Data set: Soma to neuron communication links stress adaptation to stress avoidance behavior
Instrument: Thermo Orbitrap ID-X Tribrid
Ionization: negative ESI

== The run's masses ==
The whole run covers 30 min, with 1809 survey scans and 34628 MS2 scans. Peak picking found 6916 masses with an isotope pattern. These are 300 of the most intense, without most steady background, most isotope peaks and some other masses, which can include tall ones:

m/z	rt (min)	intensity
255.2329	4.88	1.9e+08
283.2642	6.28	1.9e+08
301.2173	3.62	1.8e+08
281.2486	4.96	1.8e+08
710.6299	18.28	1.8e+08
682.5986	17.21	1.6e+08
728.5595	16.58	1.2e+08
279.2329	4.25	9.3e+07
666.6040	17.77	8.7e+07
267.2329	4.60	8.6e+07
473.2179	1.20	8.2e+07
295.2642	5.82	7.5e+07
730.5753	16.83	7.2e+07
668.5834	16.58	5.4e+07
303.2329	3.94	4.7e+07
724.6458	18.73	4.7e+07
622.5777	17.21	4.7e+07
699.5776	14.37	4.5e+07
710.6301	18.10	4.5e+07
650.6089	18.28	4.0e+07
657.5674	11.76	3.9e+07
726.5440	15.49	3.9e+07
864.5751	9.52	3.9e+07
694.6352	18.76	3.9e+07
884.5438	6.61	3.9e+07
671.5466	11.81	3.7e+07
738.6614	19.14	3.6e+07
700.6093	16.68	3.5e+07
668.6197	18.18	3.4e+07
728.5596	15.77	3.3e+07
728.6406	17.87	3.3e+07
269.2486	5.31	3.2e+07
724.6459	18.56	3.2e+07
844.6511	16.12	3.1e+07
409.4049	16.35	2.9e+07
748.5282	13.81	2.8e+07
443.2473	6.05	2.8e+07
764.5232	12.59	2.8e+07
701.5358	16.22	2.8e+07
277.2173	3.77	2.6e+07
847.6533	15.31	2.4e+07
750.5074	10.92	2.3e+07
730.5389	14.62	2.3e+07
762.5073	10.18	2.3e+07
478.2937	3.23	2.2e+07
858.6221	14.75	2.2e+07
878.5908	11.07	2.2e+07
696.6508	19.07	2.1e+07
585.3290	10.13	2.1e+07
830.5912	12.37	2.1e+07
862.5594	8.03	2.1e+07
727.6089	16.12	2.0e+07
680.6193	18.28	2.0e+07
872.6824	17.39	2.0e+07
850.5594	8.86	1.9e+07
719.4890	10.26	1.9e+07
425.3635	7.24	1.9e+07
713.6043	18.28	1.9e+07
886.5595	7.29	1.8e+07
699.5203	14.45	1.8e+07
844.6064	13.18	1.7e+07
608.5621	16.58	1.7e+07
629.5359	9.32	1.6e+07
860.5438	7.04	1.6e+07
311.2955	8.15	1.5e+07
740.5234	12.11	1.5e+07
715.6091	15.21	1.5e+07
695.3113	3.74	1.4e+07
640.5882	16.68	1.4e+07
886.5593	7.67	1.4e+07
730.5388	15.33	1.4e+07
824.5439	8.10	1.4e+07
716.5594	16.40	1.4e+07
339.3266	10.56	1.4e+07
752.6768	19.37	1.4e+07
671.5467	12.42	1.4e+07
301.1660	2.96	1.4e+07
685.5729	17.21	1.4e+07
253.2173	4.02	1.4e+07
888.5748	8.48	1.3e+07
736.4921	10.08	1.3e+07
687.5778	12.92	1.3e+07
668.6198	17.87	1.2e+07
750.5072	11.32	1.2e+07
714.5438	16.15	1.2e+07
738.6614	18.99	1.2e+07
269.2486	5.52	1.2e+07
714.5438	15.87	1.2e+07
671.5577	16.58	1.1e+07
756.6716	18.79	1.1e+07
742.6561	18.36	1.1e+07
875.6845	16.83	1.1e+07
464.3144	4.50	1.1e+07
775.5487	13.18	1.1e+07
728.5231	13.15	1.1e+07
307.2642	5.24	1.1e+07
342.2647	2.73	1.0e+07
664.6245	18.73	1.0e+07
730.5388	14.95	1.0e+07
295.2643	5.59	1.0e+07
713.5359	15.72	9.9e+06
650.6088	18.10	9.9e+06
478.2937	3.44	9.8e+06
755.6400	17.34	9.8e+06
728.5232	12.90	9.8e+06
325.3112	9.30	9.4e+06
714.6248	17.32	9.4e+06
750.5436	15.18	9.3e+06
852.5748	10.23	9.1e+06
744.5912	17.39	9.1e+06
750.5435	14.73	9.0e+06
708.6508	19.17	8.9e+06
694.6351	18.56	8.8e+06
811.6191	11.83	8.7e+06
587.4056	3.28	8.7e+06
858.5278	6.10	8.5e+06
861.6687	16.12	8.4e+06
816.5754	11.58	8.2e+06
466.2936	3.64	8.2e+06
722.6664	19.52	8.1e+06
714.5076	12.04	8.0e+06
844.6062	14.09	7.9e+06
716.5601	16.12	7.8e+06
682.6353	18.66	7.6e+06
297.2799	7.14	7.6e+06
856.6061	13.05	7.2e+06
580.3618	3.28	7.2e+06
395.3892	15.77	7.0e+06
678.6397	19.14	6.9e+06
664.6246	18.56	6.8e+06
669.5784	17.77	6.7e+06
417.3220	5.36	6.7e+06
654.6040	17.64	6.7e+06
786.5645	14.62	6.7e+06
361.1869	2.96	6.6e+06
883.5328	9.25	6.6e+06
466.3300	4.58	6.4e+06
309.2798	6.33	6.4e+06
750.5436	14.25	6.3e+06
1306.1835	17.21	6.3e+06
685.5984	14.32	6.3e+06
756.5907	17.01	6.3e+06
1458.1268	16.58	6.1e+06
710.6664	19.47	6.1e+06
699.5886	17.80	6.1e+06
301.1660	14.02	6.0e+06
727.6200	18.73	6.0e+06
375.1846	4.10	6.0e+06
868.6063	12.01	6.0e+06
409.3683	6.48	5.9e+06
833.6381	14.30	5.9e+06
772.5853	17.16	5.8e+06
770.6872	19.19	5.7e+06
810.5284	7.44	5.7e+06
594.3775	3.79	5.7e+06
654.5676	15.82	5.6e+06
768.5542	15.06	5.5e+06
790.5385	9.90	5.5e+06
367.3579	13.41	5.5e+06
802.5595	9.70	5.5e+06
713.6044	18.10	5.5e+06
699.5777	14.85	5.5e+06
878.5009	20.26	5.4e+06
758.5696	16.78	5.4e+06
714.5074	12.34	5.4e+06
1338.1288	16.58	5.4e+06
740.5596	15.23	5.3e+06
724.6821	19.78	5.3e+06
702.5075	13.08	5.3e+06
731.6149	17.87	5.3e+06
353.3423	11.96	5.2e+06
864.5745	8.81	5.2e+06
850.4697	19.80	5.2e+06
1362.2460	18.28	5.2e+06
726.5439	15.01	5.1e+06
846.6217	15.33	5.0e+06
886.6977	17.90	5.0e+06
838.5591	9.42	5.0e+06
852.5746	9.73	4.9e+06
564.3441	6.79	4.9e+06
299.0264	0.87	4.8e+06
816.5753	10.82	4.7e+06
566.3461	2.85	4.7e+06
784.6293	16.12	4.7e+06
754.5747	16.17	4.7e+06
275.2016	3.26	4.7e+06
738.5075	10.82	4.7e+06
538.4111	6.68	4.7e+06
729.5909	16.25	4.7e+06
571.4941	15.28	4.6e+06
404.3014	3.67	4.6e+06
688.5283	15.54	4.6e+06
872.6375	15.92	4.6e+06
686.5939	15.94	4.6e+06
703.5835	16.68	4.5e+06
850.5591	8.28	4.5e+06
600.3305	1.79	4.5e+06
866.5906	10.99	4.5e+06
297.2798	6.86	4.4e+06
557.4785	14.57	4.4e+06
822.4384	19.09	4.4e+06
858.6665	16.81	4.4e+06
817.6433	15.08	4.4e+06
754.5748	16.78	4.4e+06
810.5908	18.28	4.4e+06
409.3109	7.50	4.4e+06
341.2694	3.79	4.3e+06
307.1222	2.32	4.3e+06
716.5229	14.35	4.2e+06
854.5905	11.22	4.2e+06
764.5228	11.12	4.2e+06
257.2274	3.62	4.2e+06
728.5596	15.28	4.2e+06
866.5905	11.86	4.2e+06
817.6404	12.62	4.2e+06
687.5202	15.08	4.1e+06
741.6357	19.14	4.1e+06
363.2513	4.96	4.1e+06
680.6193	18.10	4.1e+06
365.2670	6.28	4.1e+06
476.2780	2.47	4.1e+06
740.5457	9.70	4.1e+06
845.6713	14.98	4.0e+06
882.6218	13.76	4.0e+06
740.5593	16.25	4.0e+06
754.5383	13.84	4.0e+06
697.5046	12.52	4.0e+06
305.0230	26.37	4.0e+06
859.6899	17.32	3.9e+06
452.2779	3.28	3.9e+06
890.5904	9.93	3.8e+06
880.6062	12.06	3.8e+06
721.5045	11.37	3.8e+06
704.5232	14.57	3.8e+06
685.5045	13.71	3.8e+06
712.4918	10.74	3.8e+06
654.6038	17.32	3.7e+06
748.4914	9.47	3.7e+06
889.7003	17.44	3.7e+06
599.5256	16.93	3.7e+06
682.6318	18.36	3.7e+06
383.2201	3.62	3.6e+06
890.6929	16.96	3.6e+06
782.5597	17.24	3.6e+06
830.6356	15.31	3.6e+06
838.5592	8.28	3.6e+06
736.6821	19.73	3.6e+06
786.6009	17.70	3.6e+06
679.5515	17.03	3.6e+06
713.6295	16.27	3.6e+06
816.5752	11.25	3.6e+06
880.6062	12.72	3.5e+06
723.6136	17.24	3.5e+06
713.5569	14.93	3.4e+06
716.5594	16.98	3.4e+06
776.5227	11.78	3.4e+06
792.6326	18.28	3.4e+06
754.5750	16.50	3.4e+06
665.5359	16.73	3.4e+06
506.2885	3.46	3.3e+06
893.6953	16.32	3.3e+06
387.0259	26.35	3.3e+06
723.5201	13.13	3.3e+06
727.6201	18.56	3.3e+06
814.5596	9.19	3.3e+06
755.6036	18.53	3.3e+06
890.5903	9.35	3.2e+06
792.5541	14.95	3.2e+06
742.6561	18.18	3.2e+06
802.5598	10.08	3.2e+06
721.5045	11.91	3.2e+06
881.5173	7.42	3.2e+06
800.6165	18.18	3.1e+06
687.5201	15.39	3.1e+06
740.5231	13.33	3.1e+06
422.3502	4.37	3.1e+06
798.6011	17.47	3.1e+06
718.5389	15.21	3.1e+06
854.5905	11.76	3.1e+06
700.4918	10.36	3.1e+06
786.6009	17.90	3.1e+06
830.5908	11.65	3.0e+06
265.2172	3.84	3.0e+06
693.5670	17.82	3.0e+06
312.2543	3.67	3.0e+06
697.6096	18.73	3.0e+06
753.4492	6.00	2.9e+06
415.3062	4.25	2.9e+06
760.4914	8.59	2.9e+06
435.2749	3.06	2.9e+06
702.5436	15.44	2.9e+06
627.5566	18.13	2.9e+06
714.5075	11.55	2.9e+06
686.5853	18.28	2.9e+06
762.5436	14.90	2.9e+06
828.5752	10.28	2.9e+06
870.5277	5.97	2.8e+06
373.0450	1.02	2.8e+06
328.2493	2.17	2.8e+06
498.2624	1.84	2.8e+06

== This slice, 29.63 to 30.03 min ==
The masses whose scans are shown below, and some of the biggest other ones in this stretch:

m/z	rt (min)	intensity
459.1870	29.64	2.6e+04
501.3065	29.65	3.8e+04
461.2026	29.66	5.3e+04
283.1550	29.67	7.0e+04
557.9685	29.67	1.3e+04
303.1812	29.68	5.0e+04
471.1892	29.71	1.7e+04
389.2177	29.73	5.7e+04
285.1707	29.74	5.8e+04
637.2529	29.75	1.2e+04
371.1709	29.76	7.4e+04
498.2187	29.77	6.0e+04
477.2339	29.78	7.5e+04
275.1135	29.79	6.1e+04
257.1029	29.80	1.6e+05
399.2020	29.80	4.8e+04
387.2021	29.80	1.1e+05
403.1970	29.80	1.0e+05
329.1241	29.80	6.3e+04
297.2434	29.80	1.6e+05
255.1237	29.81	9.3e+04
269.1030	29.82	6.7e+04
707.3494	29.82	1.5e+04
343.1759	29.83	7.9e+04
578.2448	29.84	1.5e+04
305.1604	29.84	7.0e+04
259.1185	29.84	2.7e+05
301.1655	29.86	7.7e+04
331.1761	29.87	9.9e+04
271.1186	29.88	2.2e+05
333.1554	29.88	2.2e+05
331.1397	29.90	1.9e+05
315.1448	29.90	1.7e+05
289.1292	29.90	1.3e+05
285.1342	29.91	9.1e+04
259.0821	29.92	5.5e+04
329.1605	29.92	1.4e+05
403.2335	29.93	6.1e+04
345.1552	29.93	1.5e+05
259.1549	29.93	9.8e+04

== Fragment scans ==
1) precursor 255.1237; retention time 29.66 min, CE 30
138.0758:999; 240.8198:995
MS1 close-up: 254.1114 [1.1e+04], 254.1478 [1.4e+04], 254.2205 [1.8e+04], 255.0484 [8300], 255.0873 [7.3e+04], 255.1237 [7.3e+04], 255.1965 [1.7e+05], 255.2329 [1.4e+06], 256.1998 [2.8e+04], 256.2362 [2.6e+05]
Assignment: Ion formula C13H19O5-; adduct and structure open. This scan alone may not settle the call. The spectrum may be mixed.

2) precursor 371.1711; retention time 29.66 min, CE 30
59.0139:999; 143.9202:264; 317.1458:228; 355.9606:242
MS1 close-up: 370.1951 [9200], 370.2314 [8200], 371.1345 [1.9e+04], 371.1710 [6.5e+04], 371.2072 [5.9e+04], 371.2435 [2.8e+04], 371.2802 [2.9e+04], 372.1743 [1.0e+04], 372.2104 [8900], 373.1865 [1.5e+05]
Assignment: Tentative composition C18H27O8-. (p = 0.54) The spectrum may be mixed.
Assigned peaks:
  59.0139 C2H3O2-

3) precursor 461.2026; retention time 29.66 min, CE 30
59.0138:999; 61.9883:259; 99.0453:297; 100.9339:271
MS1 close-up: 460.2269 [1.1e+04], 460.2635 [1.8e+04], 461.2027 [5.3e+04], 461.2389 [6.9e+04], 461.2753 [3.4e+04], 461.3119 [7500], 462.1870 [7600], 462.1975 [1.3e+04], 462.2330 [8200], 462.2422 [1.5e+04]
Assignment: Tentative composition C21H33O11-. (p = 0.85) The spectrum may be mixed.
Assigned peaks:
  99.0453 C5H7O2-
  59.0138 C2H3O2-

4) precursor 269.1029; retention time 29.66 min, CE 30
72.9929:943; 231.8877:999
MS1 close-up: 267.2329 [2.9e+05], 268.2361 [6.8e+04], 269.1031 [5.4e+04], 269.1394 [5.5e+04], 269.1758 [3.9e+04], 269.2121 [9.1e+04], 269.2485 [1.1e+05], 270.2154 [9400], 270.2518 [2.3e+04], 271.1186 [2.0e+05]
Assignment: Tentative composition C13H17O6-. This ion alone may not settle the call. The spectrum may be mixed.

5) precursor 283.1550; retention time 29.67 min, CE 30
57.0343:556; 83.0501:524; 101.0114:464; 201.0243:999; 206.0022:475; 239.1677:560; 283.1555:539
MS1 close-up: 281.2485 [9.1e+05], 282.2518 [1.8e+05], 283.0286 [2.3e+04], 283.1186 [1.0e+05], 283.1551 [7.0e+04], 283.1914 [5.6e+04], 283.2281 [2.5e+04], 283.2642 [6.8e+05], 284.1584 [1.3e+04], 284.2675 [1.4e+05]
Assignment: Ion formula C15H23O5-; adduct and structure open. This scan alone may not settle the call. The spectrum may be mixed.

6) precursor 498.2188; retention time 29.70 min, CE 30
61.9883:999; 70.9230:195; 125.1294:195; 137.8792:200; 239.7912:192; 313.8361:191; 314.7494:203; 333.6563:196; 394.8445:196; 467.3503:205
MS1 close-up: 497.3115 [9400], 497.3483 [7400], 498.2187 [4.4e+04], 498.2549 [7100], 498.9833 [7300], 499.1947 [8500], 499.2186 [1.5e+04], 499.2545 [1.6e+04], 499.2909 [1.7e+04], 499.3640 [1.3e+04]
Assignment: Formula candidates: C20H36NO13- 0.08. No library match.

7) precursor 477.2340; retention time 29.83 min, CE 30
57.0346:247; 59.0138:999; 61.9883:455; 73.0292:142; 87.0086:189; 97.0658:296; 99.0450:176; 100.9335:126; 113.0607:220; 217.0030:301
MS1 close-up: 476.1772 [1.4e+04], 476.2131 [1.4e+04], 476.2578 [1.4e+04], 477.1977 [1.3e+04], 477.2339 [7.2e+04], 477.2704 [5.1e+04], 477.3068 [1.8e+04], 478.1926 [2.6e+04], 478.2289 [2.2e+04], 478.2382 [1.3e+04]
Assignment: Tentative composition C22H37O11-. (p = 0.72) The spectrum may be mixed.
Assigned peaks:
  113.0607 C6H9O2-
  99.0450 C5H7O2-
  97.0658 C6H9O-
  87.0086 C3H3O3-
  73.0292 C3H5O2-
  59.0138 C2H3O2-
  57.0346 C3H5O-

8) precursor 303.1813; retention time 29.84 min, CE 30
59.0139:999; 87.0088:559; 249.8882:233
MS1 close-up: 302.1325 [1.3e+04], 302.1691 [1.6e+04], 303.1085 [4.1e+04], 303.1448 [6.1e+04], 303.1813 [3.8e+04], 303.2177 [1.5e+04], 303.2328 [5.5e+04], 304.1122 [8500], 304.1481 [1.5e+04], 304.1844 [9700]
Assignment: Ion formula C15H27O6-; adduct and structure open. (p = 0.91).
Assigned peaks:
  87.0088 C3H3O3-
  59.0139 C2H3O2-

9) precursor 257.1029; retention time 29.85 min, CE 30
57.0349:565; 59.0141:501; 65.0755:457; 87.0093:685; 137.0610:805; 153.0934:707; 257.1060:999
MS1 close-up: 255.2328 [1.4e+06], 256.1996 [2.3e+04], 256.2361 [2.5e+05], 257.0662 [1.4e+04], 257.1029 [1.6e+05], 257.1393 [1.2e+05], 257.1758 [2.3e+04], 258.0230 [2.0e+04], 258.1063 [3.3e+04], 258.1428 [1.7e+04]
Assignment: Ion formula C12H17O6-; adduct and structure open. (p = 0.99).
Assigned peaks:
  257.1060 precursor
  137.0610 C8H9O2-
  87.0093 C3H3O3-
  59.0141 C2H3O2-
  57.0349 C3H5O-

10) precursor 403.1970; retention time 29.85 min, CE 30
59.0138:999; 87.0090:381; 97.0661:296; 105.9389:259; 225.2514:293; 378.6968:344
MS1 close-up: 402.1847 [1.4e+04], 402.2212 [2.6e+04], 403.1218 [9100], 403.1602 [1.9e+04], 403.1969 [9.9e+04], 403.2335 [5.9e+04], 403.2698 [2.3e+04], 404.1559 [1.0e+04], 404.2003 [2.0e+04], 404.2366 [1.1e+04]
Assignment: Ion formula C19H31O9-; adduct and structure open. (p = 0.93).
Assigned peaks:
  97.0661 C6H9O-
  87.0090 C3H3O3-
  59.0138 C2H3O2-

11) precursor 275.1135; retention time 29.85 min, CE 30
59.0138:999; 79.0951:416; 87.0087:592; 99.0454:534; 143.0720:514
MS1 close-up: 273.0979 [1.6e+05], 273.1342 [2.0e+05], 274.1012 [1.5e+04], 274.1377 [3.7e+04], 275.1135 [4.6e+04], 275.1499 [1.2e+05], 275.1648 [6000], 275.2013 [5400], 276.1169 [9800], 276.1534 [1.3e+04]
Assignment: Ion formula C12H19O7-; adduct and structure open. (p = 0.91).
Assigned peaks:
  143.0720 C7H11O3-
  99.0454 C5H7O2-
  87.0087 C3H3O3-
  59.0138 C2H3O2-

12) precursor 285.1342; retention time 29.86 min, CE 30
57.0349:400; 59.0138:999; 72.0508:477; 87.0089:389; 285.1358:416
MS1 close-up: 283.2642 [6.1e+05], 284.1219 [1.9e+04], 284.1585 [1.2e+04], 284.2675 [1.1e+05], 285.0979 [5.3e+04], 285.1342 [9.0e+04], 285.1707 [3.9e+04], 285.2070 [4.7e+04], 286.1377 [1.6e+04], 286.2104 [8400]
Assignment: Ion formula C14H21O6-; adduct and structure open. (p = 0.90).
Assigned peaks:
  285.1358 precursor
  87.0089 C3H3O3-
  59.0138 C2H3O2-
  57.0349 C3H5O-

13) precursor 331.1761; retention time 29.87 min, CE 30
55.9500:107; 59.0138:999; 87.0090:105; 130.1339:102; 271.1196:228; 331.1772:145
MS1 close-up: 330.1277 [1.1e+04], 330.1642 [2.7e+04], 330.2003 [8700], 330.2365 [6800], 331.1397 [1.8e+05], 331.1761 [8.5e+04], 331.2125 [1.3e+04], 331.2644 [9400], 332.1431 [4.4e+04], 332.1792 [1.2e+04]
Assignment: Ion formula C16H27O7-; adduct and structure open. (p = 0.98).
Assigned peaks:
  331.1772 precursor
  271.1196 C13H19O6-
  87.0090 C3H3O3-
  59.0138 C2H3O2-

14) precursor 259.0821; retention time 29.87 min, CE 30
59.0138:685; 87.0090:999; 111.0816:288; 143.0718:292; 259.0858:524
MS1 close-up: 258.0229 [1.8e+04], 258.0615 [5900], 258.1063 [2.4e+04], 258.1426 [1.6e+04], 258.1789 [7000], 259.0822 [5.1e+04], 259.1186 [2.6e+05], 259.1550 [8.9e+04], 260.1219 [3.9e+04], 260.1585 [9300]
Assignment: Ion formula C11H15O7-; adduct and structure open. (p = 0.99).
Assigned peaks:
  143.0718 C7H11O3-
  111.0816 C7H11O-
  87.0090 C3H3O3-
  59.0138 C2H3O2-

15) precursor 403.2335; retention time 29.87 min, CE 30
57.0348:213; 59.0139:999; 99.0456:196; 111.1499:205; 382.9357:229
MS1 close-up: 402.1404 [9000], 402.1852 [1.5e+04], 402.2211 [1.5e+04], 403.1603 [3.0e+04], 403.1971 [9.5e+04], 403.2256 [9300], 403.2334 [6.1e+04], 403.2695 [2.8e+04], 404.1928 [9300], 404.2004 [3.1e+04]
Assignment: Ion formula C20H35O8-; adduct and structure open. (p = 0.94).
Assigned peaks:
  99.0456 C5H7O2-
  59.0139 C2H3O2-
  57.0348 C3H5O-

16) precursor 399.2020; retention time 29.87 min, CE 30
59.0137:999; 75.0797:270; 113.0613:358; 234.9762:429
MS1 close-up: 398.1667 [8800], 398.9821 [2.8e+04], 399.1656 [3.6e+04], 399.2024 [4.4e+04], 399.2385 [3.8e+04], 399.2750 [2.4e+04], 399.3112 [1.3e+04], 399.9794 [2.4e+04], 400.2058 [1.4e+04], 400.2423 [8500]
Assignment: Ion formula C20H31O8-; adduct and structure open. (p = 0.94).
Assigned peaks:
  113.0613 C6H9O2-
  59.0137 C2H3O2-

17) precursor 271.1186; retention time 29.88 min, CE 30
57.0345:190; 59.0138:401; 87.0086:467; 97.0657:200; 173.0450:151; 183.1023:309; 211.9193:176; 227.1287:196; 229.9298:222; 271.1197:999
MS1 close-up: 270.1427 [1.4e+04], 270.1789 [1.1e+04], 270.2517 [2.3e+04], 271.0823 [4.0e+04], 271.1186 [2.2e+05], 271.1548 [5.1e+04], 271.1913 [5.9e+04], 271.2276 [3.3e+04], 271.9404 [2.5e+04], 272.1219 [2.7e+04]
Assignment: Ion formula C13H19O6-; adduct and structure open. (p = 0.98).
Assigned peaks:
  271.1197 precursor
  227.1287 C12H19O4-
  183.1023 C10H15O3-
  173.0450 C7H9O5-
  97.0657 C6H9O-
  87.0086 C3H3O3-
  59.0138 C2H3O2-
  57.0345 C3H5O-

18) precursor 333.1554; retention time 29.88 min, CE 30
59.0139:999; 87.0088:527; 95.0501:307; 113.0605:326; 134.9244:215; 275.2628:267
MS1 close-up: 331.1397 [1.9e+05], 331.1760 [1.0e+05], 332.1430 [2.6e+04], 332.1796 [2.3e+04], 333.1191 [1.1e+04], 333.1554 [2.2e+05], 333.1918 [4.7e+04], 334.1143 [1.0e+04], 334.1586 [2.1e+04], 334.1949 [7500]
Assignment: Ion formula C15H25O8-; adduct and structure open. (p = 0.94).
Assigned peaks:
  113.0605 C6H9O2-
  95.0501 C6H7O-
  87.0088 C3H3O3-
  59.0139 C2H3O2-

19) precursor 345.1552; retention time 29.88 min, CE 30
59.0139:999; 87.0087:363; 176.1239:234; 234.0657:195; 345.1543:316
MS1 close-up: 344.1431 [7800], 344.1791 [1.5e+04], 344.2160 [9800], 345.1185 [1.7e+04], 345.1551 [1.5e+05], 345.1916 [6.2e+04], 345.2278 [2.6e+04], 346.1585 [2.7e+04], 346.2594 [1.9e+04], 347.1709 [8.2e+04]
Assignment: Ion formula C16H25O8-; adduct and structure open. (p = 0.90).
Assigned peaks:
  345.1543 precursor
  87.0087 C3H3O3-
  59.0139 C2H3O2-

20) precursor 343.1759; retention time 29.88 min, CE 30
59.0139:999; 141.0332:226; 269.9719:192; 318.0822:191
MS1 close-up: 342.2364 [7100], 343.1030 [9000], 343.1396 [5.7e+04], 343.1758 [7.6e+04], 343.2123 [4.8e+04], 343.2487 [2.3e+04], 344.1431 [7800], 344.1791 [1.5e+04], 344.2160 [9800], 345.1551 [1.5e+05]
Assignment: Ion formula C17H27O7-; adduct and structure open. (p = 0.91).
Assigned peaks:
  59.0139 C2H3O2-

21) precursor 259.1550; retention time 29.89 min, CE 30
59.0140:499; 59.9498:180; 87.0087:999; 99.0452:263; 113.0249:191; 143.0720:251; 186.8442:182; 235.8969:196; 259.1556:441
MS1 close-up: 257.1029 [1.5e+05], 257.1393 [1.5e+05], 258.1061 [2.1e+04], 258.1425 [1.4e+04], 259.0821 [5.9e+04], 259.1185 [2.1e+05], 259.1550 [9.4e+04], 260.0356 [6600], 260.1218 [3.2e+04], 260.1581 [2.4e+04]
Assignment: Ion formula C13H23O5-; adduct and structure open. (p = 1.00).
Assigned peaks:
  259.1556 precursor
  143.0720 C7H11O3-
  113.0249 C5H5O3-
  99.0452 C5H7O2-
  87.0087 C3H3O3-
  59.0140 C2H3O2-

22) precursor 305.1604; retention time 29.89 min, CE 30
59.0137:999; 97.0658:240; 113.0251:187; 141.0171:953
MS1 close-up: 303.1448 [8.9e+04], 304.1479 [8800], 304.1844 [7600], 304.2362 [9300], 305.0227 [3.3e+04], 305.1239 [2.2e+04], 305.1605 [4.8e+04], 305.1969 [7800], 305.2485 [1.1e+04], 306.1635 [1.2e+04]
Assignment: Ion formula C14H25O7-; adduct and structure open. This ion alone may not settle the call. (p = 0.93).
Assigned peaks:
  113.0251 C5H5O3-
  97.0658 C6H9O-
  59.0137 C2H3O2-

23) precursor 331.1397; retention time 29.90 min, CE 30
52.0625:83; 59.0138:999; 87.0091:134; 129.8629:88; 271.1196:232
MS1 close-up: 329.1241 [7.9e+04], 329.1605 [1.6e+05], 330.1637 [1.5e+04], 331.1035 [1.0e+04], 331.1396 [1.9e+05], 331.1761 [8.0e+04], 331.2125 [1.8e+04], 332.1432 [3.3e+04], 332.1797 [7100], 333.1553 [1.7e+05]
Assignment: Ion formula C15H23O8-; adduct and structure open. (p = 0.99).
Assigned peaks:
  271.1196 C13H19O6-
  87.0091 C3H3O3-
  59.0138 C2H3O2-

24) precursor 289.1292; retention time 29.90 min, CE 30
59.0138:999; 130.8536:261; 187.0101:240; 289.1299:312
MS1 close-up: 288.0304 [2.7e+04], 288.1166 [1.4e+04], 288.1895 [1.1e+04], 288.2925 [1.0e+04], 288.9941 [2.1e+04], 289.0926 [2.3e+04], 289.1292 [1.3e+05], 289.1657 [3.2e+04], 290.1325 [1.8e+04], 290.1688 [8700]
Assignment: Ion formula C13H21O7-; adduct and structure open. (p = 0.92).
Assigned peaks:
  289.1299 precursor
  59.0138 C2H3O2-

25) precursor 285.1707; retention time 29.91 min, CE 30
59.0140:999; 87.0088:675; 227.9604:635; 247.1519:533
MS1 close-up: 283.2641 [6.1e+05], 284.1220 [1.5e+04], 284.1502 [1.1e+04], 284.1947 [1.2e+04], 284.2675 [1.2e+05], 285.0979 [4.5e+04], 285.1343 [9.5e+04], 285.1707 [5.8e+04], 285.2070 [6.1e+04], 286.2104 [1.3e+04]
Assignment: Ion formula C15H25O5-; adduct and structure open. (p = 0.90).
Assigned peaks:
  87.0088 C3H3O3-
  59.0140 C2H3O2-

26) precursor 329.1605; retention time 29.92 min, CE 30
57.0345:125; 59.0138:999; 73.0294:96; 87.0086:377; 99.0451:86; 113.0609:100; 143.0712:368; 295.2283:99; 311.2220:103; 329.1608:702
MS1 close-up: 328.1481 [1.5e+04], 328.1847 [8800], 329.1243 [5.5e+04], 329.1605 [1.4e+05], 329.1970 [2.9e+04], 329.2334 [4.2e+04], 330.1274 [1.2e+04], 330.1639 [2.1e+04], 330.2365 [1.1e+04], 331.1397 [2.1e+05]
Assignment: Ion formula C16H25O7-; adduct and structure open. (p = 0.98).
Assigned peaks:
  329.1608 precursor
  143.0712 C7H11O3-
  113.0609 C6H9O2-
  99.0451 C5H7O2-
  87.0086 C3H3O3-
  73.0294 C3H5O2-
  59.0138 C2H3O2-
  57.0345 C3H5O-

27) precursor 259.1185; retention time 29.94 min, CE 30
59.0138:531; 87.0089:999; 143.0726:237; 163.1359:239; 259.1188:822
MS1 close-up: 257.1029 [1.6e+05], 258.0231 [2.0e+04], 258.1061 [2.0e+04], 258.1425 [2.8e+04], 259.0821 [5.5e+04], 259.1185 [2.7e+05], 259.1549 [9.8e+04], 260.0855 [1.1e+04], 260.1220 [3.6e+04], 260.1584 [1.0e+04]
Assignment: Ion formula C12H19O6-; adduct and structure open. (p = 0.97).
Assigned peaks:
  259.1188 precursor
  87.0089 C3H3O3-
  59.0138 C2H3O2-
Ranked candidates for C12H20O6 [M-H]-:
  8-[(2S,4S)-2,4-dihydroxy-3-oxooxolan-2-yl]octanoic acid, O=C(O)CCCCCCCC1(O)OCC(O)C1=O (0.18)
  something else (0.82)

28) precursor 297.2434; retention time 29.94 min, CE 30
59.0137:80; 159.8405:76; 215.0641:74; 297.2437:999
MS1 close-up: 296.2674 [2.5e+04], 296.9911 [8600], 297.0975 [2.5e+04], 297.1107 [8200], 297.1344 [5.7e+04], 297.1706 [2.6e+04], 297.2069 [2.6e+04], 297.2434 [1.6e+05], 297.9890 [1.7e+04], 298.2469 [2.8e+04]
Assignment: Ion formula C18H33O3-; adduct and structure open. The spectrum may be mixed.

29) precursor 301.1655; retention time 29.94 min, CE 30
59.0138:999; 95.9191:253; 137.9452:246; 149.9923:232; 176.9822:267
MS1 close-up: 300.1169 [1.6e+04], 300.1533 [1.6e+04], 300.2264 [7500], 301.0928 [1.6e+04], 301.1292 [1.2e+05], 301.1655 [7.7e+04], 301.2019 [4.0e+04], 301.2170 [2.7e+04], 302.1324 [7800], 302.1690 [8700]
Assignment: Ion formula C15H25O6-; adduct and structure open. (p = 0.91).
Assigned peaks:
  59.0138 C2H3O2-

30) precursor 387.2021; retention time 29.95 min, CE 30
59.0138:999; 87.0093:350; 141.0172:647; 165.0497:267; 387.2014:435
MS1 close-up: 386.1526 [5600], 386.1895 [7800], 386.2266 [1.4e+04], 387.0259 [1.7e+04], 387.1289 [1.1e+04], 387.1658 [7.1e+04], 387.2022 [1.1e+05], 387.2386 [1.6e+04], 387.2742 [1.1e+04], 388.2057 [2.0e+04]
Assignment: Ion formula C19H31O8-; adduct and structure open. (p = 0.91).
Assigned peaks:
  387.2014 precursor
  87.0093 C3H3O3-
  59.0138 C2H3O2-

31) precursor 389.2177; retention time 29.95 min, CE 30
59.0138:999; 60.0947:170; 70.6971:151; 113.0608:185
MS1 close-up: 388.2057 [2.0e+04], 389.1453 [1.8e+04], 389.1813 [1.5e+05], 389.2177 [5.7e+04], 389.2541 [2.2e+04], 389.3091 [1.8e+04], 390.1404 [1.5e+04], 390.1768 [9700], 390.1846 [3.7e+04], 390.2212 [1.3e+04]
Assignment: Ion formula C19H33O8-; adduct and structure open. (p = 0.96) The spectrum may be mixed.
Assigned peaks:
  113.0608 C6H9O2-
  59.0138 C2H3O2-

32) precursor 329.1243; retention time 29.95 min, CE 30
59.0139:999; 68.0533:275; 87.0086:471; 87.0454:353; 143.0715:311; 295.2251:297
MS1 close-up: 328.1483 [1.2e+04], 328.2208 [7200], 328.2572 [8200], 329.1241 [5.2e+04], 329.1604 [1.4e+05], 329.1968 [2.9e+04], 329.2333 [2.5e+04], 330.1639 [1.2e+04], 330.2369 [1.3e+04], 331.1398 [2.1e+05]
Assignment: Tentative composition C15H21O8-. This scan alone may not settle the call. (p = 0.88) The spectrum may be mixed.
Assigned peaks:
  143.0715 C7H11O3-
  87.0454 C4H7O2-
  87.0086 C3H3O3-
  59.0139 C2H3O2-

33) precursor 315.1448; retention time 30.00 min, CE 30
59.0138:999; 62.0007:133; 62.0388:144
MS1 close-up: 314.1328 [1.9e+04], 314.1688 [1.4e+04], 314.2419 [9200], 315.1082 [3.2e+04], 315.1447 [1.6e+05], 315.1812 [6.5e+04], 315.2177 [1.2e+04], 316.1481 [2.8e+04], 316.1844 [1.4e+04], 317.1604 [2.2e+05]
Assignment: Tentative composition C15H23O7-. (p = 0.78).
Assigned peaks:
  59.0138 C2H3O2-

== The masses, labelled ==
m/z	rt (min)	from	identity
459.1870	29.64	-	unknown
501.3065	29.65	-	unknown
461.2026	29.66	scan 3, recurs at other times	tentatively C21H33O11- (the spectrum may be mixed) (perhaps background, or a peak's tail)
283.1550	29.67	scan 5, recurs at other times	probably C15H23O5- (the spectrum may be mixed) (perhaps background, or a peak's tail)
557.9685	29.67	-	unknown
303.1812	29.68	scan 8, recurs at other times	C15H27O6- (perhaps background, or a peak's tail)
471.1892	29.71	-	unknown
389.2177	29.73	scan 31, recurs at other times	C19H33O8- (the spectrum may be mixed) (perhaps background, or a peak's tail)
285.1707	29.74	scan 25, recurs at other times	C15H25O5- (perhaps background, or a peak's tail)
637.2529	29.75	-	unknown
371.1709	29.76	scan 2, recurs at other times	tentatively C18H27O8- (the spectrum may be mixed) (perhaps background, or a peak's tail)
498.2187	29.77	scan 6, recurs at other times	unknown (perhaps background, or a peak's tail)
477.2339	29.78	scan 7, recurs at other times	tentatively C22H37O11- (the spectrum may be mixed) (perhaps background, or a peak's tail)
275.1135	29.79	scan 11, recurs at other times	C12H19O7- (perhaps background, or a peak's tail)
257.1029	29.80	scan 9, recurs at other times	C12H17O6- (perhaps background, or a peak's tail)
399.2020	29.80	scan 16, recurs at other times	C20H31O8- (perhaps background, or a peak's tail)
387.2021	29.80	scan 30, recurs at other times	C19H31O8- (perhaps background, or a peak's tail)
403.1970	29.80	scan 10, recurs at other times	C19H31O9- (perhaps background, or a peak's tail)
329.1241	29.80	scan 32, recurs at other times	tentatively C15H21O8- (the spectrum may be mixed) (perhaps background, or a peak's tail)
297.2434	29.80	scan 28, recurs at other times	probably C18H33O3- (the spectrum may be mixed) (perhaps background, or a peak's tail)
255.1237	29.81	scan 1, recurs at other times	probably C13H19O5- (the spectrum may be mixed) (perhaps background, or a peak's tail)
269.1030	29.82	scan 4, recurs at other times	tentatively C13H17O6- (the spectrum may be mixed) (perhaps background, or a peak's tail)
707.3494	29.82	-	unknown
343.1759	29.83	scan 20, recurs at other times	C17H27O7- (perhaps background, or a peak's tail)
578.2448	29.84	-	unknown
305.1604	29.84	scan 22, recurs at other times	probably C14H25O7- (perhaps background, or a peak's tail)
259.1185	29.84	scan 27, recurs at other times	C12H19O6- (perhaps background, or a peak's tail)
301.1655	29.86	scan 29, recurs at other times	C15H25O6- (perhaps background, or a peak's tail)
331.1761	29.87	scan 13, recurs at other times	C16H27O7- (perhaps background, or a peak's tail)
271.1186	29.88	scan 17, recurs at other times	C13H19O6- (perhaps background, or a peak's tail)
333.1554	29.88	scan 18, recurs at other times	C15H25O8- (perhaps background, or a peak's tail)
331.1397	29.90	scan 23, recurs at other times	C15H23O8- (perhaps background, or a peak's tail)
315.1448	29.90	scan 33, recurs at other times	tentatively C15H23O7- (perhaps background, or a peak's tail)
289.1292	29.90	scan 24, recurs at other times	C13H21O7- (perhaps background, or a peak's tail)
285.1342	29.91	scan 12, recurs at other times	C14H21O6- (perhaps background, or a peak's tail)
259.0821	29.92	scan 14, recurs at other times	C11H15O7- (perhaps background, or a peak's tail)
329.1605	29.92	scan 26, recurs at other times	C16H25O7- (perhaps background, or a peak's tail)
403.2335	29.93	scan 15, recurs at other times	C20H35O8- (perhaps background, or a peak's tail)
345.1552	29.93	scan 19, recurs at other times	C16H25O8- (perhaps background, or a peak's tail)
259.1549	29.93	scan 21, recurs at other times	C13H23O5- (perhaps background, or a peak's tail)